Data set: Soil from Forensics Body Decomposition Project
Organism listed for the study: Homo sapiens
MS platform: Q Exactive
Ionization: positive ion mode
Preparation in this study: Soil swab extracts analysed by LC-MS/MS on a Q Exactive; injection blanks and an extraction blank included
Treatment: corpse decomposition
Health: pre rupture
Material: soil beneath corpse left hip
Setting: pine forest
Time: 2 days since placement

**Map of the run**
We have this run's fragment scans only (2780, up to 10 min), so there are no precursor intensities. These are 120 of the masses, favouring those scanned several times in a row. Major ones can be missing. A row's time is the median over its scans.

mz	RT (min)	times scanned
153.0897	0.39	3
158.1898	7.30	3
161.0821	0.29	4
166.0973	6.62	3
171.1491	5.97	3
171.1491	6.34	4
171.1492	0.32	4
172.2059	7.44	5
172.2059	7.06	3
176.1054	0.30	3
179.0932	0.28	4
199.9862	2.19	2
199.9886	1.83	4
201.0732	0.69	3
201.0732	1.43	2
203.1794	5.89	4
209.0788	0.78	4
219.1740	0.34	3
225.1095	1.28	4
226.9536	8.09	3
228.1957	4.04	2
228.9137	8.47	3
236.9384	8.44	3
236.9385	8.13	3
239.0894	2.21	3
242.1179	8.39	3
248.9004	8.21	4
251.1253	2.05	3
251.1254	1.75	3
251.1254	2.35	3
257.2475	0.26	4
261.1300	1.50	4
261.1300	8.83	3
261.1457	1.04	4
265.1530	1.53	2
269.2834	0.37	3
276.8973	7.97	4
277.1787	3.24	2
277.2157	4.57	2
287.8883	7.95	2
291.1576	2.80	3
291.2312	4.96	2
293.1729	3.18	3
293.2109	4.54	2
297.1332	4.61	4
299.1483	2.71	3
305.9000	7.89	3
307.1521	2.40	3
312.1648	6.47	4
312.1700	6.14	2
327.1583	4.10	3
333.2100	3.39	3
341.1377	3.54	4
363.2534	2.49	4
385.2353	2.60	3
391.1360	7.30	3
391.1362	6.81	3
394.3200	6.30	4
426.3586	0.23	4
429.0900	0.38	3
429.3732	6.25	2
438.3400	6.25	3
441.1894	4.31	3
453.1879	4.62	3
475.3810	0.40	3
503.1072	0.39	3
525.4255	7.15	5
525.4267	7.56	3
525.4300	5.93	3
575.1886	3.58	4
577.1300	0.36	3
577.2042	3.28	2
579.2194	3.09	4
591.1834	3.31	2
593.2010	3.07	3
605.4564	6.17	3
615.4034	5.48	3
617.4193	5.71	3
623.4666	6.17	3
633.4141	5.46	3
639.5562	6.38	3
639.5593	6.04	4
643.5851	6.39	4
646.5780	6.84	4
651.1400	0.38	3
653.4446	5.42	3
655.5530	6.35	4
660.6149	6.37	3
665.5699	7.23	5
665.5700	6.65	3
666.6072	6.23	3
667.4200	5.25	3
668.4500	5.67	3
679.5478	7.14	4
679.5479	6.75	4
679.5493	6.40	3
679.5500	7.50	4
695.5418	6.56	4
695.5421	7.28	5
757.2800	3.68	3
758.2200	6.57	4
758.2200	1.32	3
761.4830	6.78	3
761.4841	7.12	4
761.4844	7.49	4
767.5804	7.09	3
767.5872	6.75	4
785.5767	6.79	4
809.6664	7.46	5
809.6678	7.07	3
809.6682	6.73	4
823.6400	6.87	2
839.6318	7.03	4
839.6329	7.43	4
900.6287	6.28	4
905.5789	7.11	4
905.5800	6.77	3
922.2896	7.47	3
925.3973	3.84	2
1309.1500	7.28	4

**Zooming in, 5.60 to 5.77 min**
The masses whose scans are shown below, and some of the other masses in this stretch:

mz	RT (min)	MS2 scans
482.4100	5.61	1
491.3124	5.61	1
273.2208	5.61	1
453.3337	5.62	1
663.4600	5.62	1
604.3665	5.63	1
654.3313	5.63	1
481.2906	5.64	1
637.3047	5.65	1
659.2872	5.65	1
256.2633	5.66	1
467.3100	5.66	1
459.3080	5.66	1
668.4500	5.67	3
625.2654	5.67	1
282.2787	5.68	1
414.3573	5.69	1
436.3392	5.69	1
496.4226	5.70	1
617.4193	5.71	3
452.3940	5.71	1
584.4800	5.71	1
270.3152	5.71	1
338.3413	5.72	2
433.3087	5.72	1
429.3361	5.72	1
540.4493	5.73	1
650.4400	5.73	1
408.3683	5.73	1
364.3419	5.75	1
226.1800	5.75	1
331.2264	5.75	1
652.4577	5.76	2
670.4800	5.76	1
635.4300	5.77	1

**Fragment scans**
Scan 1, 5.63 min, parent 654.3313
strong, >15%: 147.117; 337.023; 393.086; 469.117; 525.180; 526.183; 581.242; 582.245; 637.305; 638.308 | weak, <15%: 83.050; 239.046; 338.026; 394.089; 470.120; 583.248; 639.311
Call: [M+NH4]+ of C33H50O8P2; best candidate, uncertain: CC(C)(C)c1ccc(OP2(=O)OCC3(CO2)COP(=O)(Oc2ccc(C(C)(C)C)cc2C(C)(C)C)OC3)c(C(C)(C)C)c1. Estimated probability 0.63.
Structure candidates for C33H50O8P2 [M+NH4]+, most likely first: CC(C)(C)c1ccc(OP2(=O)OCC3(CO2)COP(=O)(Oc2ccc(C(C)(C)C)cc2C(C)(C)C)OC3)c(C(C)(C)C)c1 63%; something else 37%
Peaks: 637.305 C33H51O8P2+ loss of NH3; 581.242 C29H43O8P2+ loss of C4H11N; 525.180 C25H35O8P2+ loss of C8H19N; 469.117 C21H27O8P2+ loss of C12H27N; 393.086 C15H23O8P2+; 337.023 C11H15O8P2+; 239.046 C11H12O4P+; 147.117 C11H15+; 83.050 C5H7O+

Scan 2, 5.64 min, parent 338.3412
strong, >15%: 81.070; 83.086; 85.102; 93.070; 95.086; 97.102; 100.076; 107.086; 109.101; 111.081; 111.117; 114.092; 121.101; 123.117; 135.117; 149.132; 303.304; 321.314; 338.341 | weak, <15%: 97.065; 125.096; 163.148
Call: Likely formula C22H43NO ([M+H]+, ion C22H44NO+). Estimated probability 0.96. Likely class: Fatty Acyls.
Peaks: 338.341 C22H44NO+ (precursor); 321.314 C22H41O+ loss of NH3; 303.304 C22H39+ loss of H2O + NH3; 163.148 C12H19+; 149.132 C11H17+; 135.117 C10H15+; 125.096 C8H13O+; 123.117 C9H15+; 121.101 C9H13+; 114.092 C6H12NO+; 111.117 C8H15+; 111.081 C7H11O+; 109.101 C8H13+; 107.086 C8H11+; 100.076 C5H10NO+; 97.102 C7H13+; 97.065 C6H9O+; 95.086 C7H11+; 93.070 C7H9+; 85.102 C6H13+; 83.086 C6H11+; 81.070 C6H9+

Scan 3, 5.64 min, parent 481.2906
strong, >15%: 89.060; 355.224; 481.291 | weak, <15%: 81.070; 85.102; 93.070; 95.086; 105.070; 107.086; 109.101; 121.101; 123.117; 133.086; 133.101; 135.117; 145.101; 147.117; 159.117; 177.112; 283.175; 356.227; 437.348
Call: Likely formula C28H42O5 ([M+Na]+, ion C28H42NaO5+). This scan alone may not settle the call. Estimated probability 0.71.
Structure candidates for C28H42O5 [M+Na]+, most likely first: Chaxine B, CC(C)C(C)C=CC(C)C1CCC2C(=CC(=O)OC3(C)CCC(O)CC3=O)C(=O)CCC21C 14%; something else 86%
Peaks: 481.291 C28H42NaO5+ (precursor); 355.224 C21H32NaO3+ loss of C7H10O2; 159.117 C12H15+; 147.117 C11H15+; 145.101 C11H13+; 135.117 C10H15+; 133.101 C10H13+; 123.117 C9H15+; 121.101 C9H13+; 109.101 C8H13+; 107.086 C8H11+; 105.070 C8H9+; 95.086 C7H11+; 93.070 C7H9+; 85.102 C6H13+; 81.070 C6H9+

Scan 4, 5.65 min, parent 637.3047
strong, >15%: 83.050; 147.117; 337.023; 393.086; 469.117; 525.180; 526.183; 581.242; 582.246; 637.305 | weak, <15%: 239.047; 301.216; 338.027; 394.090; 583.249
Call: Comes out with scan 1, and the two masses fit one molecule, C33H50O8P2, as [M+NH4]+ there and [M+H]+ here. So this ion is probably C33H51O8P2+.
Structure candidates for C33H50O8P2 [M+H]+, most likely first: CC(C)(C)c1ccc(OP2(=O)OCC3(CO2)COP(=O)(Oc2ccc(C(C)(C)C)cc2C(C)(C)C)OC3)c(C(C)(C)C)c1 47%; something else 53%
Peaks: 637.305 C33H51O8P2+ (precursor); 581.242 C29H43O8P2+ loss of C4H8; 525.180 C25H35O8P2+ loss of C8H16; 469.117 C21H27O8P2+ loss of C12H24; 393.086 C15H23O8P2+; 337.023 C11H15O8P2+; 301.216 C20H29O2+; 239.047 C11H12O4P+; 147.117 C11H15+; 83.050 C5H7O+

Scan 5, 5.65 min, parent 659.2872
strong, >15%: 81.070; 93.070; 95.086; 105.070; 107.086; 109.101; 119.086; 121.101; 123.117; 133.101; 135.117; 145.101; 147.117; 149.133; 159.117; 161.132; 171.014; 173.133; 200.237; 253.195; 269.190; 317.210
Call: Appears at about the same time as scan 1, and the two masses fit one molecule, C33H50O8P2, as [M+NH4]+ there and [M+Na]+ here. [M+Na]+ of C33H50O8P2; best candidate, uncertain: CC(C)(C)c1ccc(OP2(=O)OCC3(CO2)COP(=O)(Oc2ccc(C(C)(C)C)cc2C(C)(C)C)OC3)c(C(C)(C)C)c1. This ion alone may not settle the call. Estimated probability 0.60.
Peaks: 269.190 C19H25O+; 253.195 C19H25+; 173.133 C13H17+; 161.132 C12H17+; 159.117 C12H15+; 149.133 C11H17+; 147.117 C11H15+; 145.101 C11H13+; 135.117 C10H15+; 133.101 C10H13+; 123.117 C9H15+; 121.101 C9H13+; 119.086 C9H11+; 109.101 C8H13+; 107.086 C8H11+; 105.070 C8H9+; 95.086 C7H11+; 93.070 C7H9+; 81.070 C6H9+

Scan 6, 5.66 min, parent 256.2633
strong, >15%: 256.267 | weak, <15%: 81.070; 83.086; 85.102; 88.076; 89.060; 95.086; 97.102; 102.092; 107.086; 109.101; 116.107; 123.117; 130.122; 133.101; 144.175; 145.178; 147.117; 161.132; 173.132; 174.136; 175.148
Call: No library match. Candidate ion formulas, none certain: C16H34NO+, score 0.82. Top candidate: [M+H]+ of C16H33NO. Assuming C16H34NO+: fragment formulas: 144.175 C9H22N+, 130.122 C7H16NO+, 123.117 C9H15+, 116.107 C6H14NO+, 109.101 C8H13+, 107.086 C8H11+, 102.092 C5H12NO+, 97.102 C7H13+, 95.086 C7H11+, 88.076 C4H10NO+, 85.102 C6H13+, 83.086 C6H11+, 81.070 C6H9+.

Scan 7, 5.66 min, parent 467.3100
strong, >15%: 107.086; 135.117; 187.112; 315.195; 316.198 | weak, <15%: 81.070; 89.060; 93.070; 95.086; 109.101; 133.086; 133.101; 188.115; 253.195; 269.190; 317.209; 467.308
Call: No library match. Formula: undetermined. By mass alone: 135.117 C10H15+, 109.101 C8H13+, 107.086 C8H11+, 95.086 C7H11+, 93.070 C7H9+, 89.060 C4H9O2+, 81.070 C6H9+.

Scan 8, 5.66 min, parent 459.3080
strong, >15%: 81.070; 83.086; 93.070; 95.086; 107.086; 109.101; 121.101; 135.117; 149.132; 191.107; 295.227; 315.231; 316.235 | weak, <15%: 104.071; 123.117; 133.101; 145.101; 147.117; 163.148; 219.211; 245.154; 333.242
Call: Appears at about the same time as scan 3, and together they fit one molecule, C28H42O5, as [M+Na]+ there and [M+H]+ here. Tentatively Chaxine B, CC(C)C(C)C=CC(C)C1CCC2C(=CC(=O)OC3(C)CCC(O)CC3=O)C(=O)CCC21C or a related isomer (C28H42O5, [M+H]+). Estimated probability 0.50. Likely class: Prenol lipids.
Structure candidates for C28H42O5 [M+H]+, most likely first: Chaxine B, CC(C)C(C)C=CC(C)C1CCC2C(=CC(=O)OC3(C)CCC(O)CC3=O)C(=O)CCC21C 41%; CC(C)C(C)C=CC(C)C1CCC2C(=CC(=O)OC3CCC(C)(O)C(=O)C3)C(=O)CCC21C 16%; something else 43%
Peaks: 333.242 C21H33O3+ loss of C7H10O2; 315.231 C21H31O2+ loss of C7H12O3; 295.227 C18H31O3+ loss of C10H12O2; 245.154 C16H21O2+; 219.211 C16H27+; 191.107 C12H15O2+; 163.148 C12H19+; 149.132 C11H17+; 147.117 C11H15+; 145.101 C11H13+; 135.117 C10H15+; 133.101 C10H13+; 123.117 C9H15+; 121.101 C9H13+; 109.101 C8H13+; 107.086 C8H11+; 95.086 C7H11+; 93.070 C7H9+; 83.086 C6H11+; 81.070 C6H9+

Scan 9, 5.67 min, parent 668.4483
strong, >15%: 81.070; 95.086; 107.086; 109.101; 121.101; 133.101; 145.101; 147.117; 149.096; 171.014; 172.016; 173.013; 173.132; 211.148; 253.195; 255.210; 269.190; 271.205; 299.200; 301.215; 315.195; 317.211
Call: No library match. Formula: undetermined. By mass alone: 173.132 C13H17+, 147.117 C11H15+, 145.101 C11H13+, 133.101 C10H13+, 121.101 C9H13+, 109.101 C8H13+, 107.086 C8H11+, 95.086 C7H11+, 81.070 C6H9+.

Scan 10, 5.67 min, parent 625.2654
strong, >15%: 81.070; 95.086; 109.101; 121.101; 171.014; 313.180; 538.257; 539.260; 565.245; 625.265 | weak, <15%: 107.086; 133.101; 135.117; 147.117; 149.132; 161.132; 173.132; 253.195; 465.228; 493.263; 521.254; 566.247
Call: Ion formula probably C35H37N4O7+. This scan alone may not settle the call. Estimated probability 0.78.
Peaks: 625.265 C35H37N4O7+ (precursor); 565.245 C33H33N4O5+ loss of C2H4O2; 313.180 C20H25O3+; 253.195 C19H25+; 173.132 C13H17+; 161.132 C12H17+; 149.132 C11H17+; 147.117 C11H15+; 135.117 C10H15+; 133.101 C10H13+; 121.101 C9H13+; 109.101 C8H13+; 107.086 C8H11+; 95.086 C7H11+; 81.070 C6H9+

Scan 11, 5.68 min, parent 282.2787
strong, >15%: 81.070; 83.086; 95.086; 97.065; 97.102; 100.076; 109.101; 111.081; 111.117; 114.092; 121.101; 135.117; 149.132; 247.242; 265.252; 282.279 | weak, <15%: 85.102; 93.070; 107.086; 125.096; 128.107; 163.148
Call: Composition C18H36NO+; not identified further. Estimated probability 1.00. Likely class: Fatty Acyls.
Peaks: 282.279 C18H36NO+ (precursor); 265.252 C18H33O+ loss of NH3; 247.242 C18H31+ loss of H2O + NH3; 149.132 C11H17+; 135.117 C10H15+; 128.107 C7H14NO+ loss of C11H22; 125.096 C8H13O+ loss of C10H23N; 121.101 C9H13+; 114.092 C6H12NO+ loss of C12H24; 111.117 C8H15+ loss of C10H21NO; 111.081 C7H11O+ loss of C11H25N; 109.101 C8H13+ loss of C10H23NO; 107.086 C8H11+; 100.076 C5H10NO+ loss of C13H26; 97.102 C7H13+ loss of C11H23NO; 97.065 C6H9O+ loss of C12H27N; 95.086 C7H11+ loss of C11H25NO; 93.070 C7H9+; 85.102 C6H13+ loss of C12H23NO; 83.086 C6H11+ loss of C12H25NO; 81.070 C6H9+

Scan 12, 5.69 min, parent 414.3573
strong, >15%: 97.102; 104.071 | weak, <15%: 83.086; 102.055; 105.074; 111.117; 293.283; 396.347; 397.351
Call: Composition C24H48NO4+; not identified further. Estimated probability 1.00. Likely class: Carboxylic acids and derivatives.
Peaks: 396.347 C24H46NO3+ loss of H2O; 293.283 C20H37O+ loss of C4H11NO3; 111.117 C8H15+; 104.071 C4H10NO2+; 102.055 C4H8NO2+; 97.102 C7H13+; 83.086 C6H11+

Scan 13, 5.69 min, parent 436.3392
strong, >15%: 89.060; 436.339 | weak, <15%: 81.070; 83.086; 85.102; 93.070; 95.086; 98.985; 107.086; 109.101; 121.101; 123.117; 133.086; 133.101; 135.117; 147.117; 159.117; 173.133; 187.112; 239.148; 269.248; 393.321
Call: Likely formula C24H47NO4 ([M+Na]+, ion C24H47NNaO4+). Estimated probability 0.92. Likely class: Carboxylic acids and derivatives. This ion alone may not settle the call.
Peaks: 436.339 C24H47NNaO4+ (precursor); 269.248 C17H33O2+ loss of C7H14NNaO2; 187.112 C13H15O+; 173.133 C13H17+; 159.117 C12H15+; 147.117 C11H15+; 135.117 C10H15+; 133.101 C10H13+; 123.117 C9H15+; 121.101 C9H13+; 109.101 C8H13+; 107.086 C8H11+; 95.086 C7H11+; 93.070 C7H9+; 85.102 C6H13+; 83.086 C6H11+; 81.070 C6H9+

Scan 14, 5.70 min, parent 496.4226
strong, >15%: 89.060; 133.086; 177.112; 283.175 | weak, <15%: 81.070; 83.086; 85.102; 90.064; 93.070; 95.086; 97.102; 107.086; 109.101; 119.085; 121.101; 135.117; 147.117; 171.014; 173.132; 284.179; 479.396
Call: Tentatively 3,6,9,12,15,18-Hexaoxadotriacontan-1-ol, CCCCCCCCCCCCCCOCCOCCOCCOCCOCCOCCO or a related isomer (C26H54O7, [M+NH4]+). Estimated probability 0.56.
Peaks: 479.396 C26H55O7+ loss of NH3; 283.175 C12H27O7+; 173.132 C13H17+; 147.117 C11H15+; 135.117 C10H15+; 121.101 C9H13+; 119.085 C9H11+; 109.101 C8H13+; 107.086 C8H11+; 97.102 C7H13+; 95.086 C7H11+; 93.070 C7H9+; 85.102 C6H13+; 83.086 C6H11+; 81.070 C6H9+

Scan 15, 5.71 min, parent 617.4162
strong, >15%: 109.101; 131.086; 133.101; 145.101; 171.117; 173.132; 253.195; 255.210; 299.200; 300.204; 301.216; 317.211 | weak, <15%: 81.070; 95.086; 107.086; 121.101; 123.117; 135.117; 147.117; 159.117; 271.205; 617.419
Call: Ion formula probably C40H57O5+. This ion alone may not settle the call. Estimated probability 0.56.
Peaks: 617.419 C40H57O5+ (precursor); 317.211 C20H29O3+; 301.216 C20H29O2+; 299.200 C20H27O2+; 271.205 C19H27O+; 255.210 C19H27+; 253.195 C19H25+; 173.132 C13H17+; 171.117 C13H15+; 159.117 C12H15+; 147.117 C11H15+; 145.101 C11H13+; 135.117 C10H15+; 133.101 C10H13+; 131.086 C10H11+; 123.117 C9H15+; 121.101 C9H13+; 109.101 C8H13+; 107.086 C8H11+; 95.086 C7H11+; 81.070 C6H9+

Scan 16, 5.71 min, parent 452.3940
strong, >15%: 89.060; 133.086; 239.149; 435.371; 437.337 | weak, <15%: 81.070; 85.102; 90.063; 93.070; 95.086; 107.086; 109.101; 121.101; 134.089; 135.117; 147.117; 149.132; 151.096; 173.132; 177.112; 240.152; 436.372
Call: Likely formula C24H50O6 ([M+NH4]+, ion C24H54NO6+). Estimated probability 0.88.
Peaks: 435.371 C24H51O6+ loss of NH3; 239.149 C10H23O6+; 173.132 C13H17+; 151.096 C6H15O4+; 149.132 C11H17+; 147.117 C11H15+; 135.117 C10H15+; 121.101 C9H13+; 109.101 C8H13+; 107.086 C8H11+; 95.086 C7H11+; 93.070 C7H9+; 85.102 C6H13+; 81.070 C6H9+

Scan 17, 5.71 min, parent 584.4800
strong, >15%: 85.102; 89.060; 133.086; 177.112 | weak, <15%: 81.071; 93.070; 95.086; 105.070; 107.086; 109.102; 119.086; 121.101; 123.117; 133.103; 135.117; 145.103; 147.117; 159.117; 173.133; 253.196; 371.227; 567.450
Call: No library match. Formula: undetermined. By mass alone: 173.133 C13H17+, 159.117 C12H15+, 147.117 C11H15+, 135.117 C10H15+, 133.086 C6H13O3+, 123.117 C9H15+, 121.101 C9H13+, 119.086 C9H11+, 109.102 C8H13+, 107.086 C8H11+, 105.070 C8H9+, 95.086 C7H11+, 93.070 C7H9+, 89.060 C4H9O2+, 85.102 C6H13+, 81.071 C6H9+.

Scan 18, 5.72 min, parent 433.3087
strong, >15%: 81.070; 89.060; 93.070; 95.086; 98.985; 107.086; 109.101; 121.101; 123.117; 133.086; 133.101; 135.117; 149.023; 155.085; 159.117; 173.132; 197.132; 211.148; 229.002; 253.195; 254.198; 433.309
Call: Composition C30H41O2+; not identified further. Estimated probability 0.99. Likely class: Prenol lipids.
Peaks: 433.309 C30H41O2+ (precursor); 253.195 C19H25+ loss of C11H16O2; 211.148 C16H19+; 197.132 C15H17+; 173.132 C13H17+; 159.117 C12H15+; 155.085 C12H11+; 135.117 C10H15+; 133.101 C10H13+; 123.117 C9H15+; 121.101 C9H13+; 109.101 C8H13+; 107.086 C8H11+; 95.086 C7H11+; 93.070 C7H9+; 81.070 C6H9+

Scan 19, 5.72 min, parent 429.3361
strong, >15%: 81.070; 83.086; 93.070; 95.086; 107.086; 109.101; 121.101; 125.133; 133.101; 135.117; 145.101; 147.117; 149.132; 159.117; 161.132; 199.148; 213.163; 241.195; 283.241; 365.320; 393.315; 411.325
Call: Likely formula C28H44O3 ([M+H]+, ion C28H45O3+). Estimated probability 0.73.
Peaks: 411.325 C28H43O2+ loss of H2O; 393.315 C28H41O+ loss of 2 H2O; 365.320 C27H41+ loss of CH2O2 + H2O; 283.241 C21H31+ loss of C7H14O3; 241.195 C18H25+ loss of C10H20O3; 213.163 C16H21+; 199.148 C15H19+; 161.132 C12H17+; 159.117 C12H15+; 149.132 C11H17+; 147.117 C11H15+; 145.101 C11H13+; 135.117 C10H15+; 133.101 C10H13+; 125.133 C9H17+; 121.101 C9H13+; 109.101 C8H13+; 107.086 C8H11+; 95.086 C7H11+; 93.070 C7H9+; 83.086 C6H11+; 81.070 C6H9+

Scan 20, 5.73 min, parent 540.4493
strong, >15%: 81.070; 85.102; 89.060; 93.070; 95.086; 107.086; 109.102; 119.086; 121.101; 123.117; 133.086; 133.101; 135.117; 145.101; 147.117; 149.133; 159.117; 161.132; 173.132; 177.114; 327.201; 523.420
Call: Likely formula C28H58O8 ([M+NH4]+, ion C28H62NO8+). This scan alone may not settle the call. Estimated probability 0.76.
Structure candidates for C28H58O8 [M+NH4]+, most likely first: CCCCCCCCCCCCCCOCCOCCOCCOCCOCCOCCOCCO 37%; something else 63%
Peaks: 523.420 C28H59O8+ loss of NH3; 327.201 C14H31O8+; 173.132 C13H17+; 161.132 C12H17+; 159.117 C12H15+; 149.133 C11H17+; 147.117 C11H15+; 145.101 C11H13+; 135.117 C10H15+; 133.101 C10H13+; 123.117 C9H15+; 121.101 C9H13+; 119.086 C9H11+; 109.102 C8H13+; 107.086 C8H11+; 95.086 C7H11+; 93.070 C7H9+; 85.102 C6H13+; 81.070 C6H9+

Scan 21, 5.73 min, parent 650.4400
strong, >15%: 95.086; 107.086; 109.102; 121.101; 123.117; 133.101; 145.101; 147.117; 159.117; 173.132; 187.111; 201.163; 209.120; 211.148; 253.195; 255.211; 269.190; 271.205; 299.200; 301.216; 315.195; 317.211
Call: Ion formula probably C40H60NO6+. Estimated probability 0.57.
Peaks: 317.211 C20H29O3+; 315.195 C20H27O3+; 301.216 C20H29O2+; 299.200 C20H27O2+; 271.205 C19H27O+; 269.190 C19H25O+; 255.211 C19H27+; 253.195 C19H25+; 211.148 C16H19+; 209.120 C15H15N+•; 201.163 C15H21+; 187.111 C13H15O+; 173.132 C13H17+; 159.117 C12H15+; 147.117 C11H15+; 145.101 C11H13+; 133.101 C10H13+; 123.117 C9H15+; 121.101 C9H13+; 109.102 C8H13+; 107.086 C8H11+; 95.086 C7H11+

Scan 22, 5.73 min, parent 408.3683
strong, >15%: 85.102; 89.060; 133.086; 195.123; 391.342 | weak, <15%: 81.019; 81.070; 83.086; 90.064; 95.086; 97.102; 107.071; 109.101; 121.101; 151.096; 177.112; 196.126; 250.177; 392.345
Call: Tentatively 2-[2-[2-(2-tetradecoxyethoxy)ethoxy]ethoxy]ethanol, CCCCCCCCCCCCCCOCCOCCOCCOCCO or a related isomer (C22H46O5, [M+NH4]+). Estimated probability 0.68. Likely class: Organooxygen compounds.
Peaks: 391.342 C22H47O5+ loss of NH3; 195.123 C8H19O5+; 151.096 C6H15O4+; 121.101 C9H13+; 109.101 C8H13+; 107.071 C4H11O3+; 97.102 C7H13+; 95.086 C7H11+; 85.102 C6H13+; 83.086 C6H11+; 81.070 C6H9+

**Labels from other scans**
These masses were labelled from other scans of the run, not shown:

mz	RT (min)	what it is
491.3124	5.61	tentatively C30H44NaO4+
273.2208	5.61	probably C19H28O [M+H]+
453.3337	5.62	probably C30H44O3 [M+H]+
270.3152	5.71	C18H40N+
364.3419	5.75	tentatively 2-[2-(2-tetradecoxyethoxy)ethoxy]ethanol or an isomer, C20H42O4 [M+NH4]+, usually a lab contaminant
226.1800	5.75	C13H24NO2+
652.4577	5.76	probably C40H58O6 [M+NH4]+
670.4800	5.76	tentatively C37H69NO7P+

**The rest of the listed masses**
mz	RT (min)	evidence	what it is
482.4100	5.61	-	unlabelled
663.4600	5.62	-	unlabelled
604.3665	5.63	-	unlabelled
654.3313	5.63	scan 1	tentatively CC(C)(C)c1ccc(OP2(=O)OCC3(CO2)COP(=O)(Oc2ccc(C(C)(C)C)cc2C(C)(C)C)OC3)c(C(C)(C)C)c1, C33H50O8P2 [M+NH4]+, usually a lab contaminant
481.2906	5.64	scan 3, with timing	probably [M+Na]+ of the molecule that gives 459.3080 (tentatively Chaxine B or an isomer)
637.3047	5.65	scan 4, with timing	probably [M+H]+ of the molecule that gives 654.3313 (C33H50O8P2), usually a lab contaminant
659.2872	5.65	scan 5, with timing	probably [M+Na]+ of the molecule that gives 654.3313 (C33H50O8P2), usually a lab contaminant
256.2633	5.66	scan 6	unlabelled
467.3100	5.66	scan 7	unlabelled
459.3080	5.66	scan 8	tentatively Chaxine B or an isomer, C28H42O5 [M+H]+
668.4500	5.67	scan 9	unlabelled
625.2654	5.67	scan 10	tentatively C35H37N4O7+
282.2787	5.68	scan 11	C18H36NO+
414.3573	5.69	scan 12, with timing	probably [M+H]+ of the molecule that gives 436.3392 (C24H47NO4)
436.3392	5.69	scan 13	probably C24H47NO4 [M+Na]+
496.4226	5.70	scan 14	tentatively 3,6,9,12,15,18-Hexaoxadotriacontan-1-ol or an isomer, C26H54O7 [M+NH4]+, usually a lab contaminant
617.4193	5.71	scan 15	tentatively C40H57O5+
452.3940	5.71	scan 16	probably C24H50O6 [M+NH4]+
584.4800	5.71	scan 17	unlabelled
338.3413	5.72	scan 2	probably C22H43NO [M+H]+
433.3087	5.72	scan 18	C30H41O2+
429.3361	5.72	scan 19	probably C28H44O3 [M+H]+
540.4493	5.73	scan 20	probably C28H58O8 [M+NH4]+
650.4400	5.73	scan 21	tentatively C40H60NO6+
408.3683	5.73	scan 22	tentatively 2-[2-[2-(2-tetradecoxyethoxy)ethoxy]ethoxy]ethanol or an isomer, C22H46O5 [M+NH4]+, usually a lab contaminant
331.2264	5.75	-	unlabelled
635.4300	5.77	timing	probably [M+H]+ of the molecule that gives 652.4577 (C40H58O6)

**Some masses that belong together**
- At 5.63 min, 3 masses probably come from one molecule, tentatively CC(C)(C)c1ccc(OP2(=O)OCC3(CO2)COP(=O)(Oc2ccc(C(C)(C)C)cc2C(C)(C)C)OC3)c(C(C)(C)C)c1 (C33H50O8P2), usually a lab contaminant: 654.3313 [M+NH4]+, 637.3047 [M+H]+ and 659.2872 [M+Na]+.
- At 5.66 min, 2 masses probably come from one molecule, tentatively Chaxine B or an isomer (C28H42O5): 459.3080 [M+H]+ and 481.2906 [M+Na]+.
- At 5.69 min, 2 masses probably come from one molecule, C24H47NO4: 436.3392 [M+Na]+ and 414.3573 [M+H]+.
- At 5.76 min, 2 masses probably come from one molecule, C40H58O6: 652.4577 [M+NH4]+ and 635.4300 [M+H]+.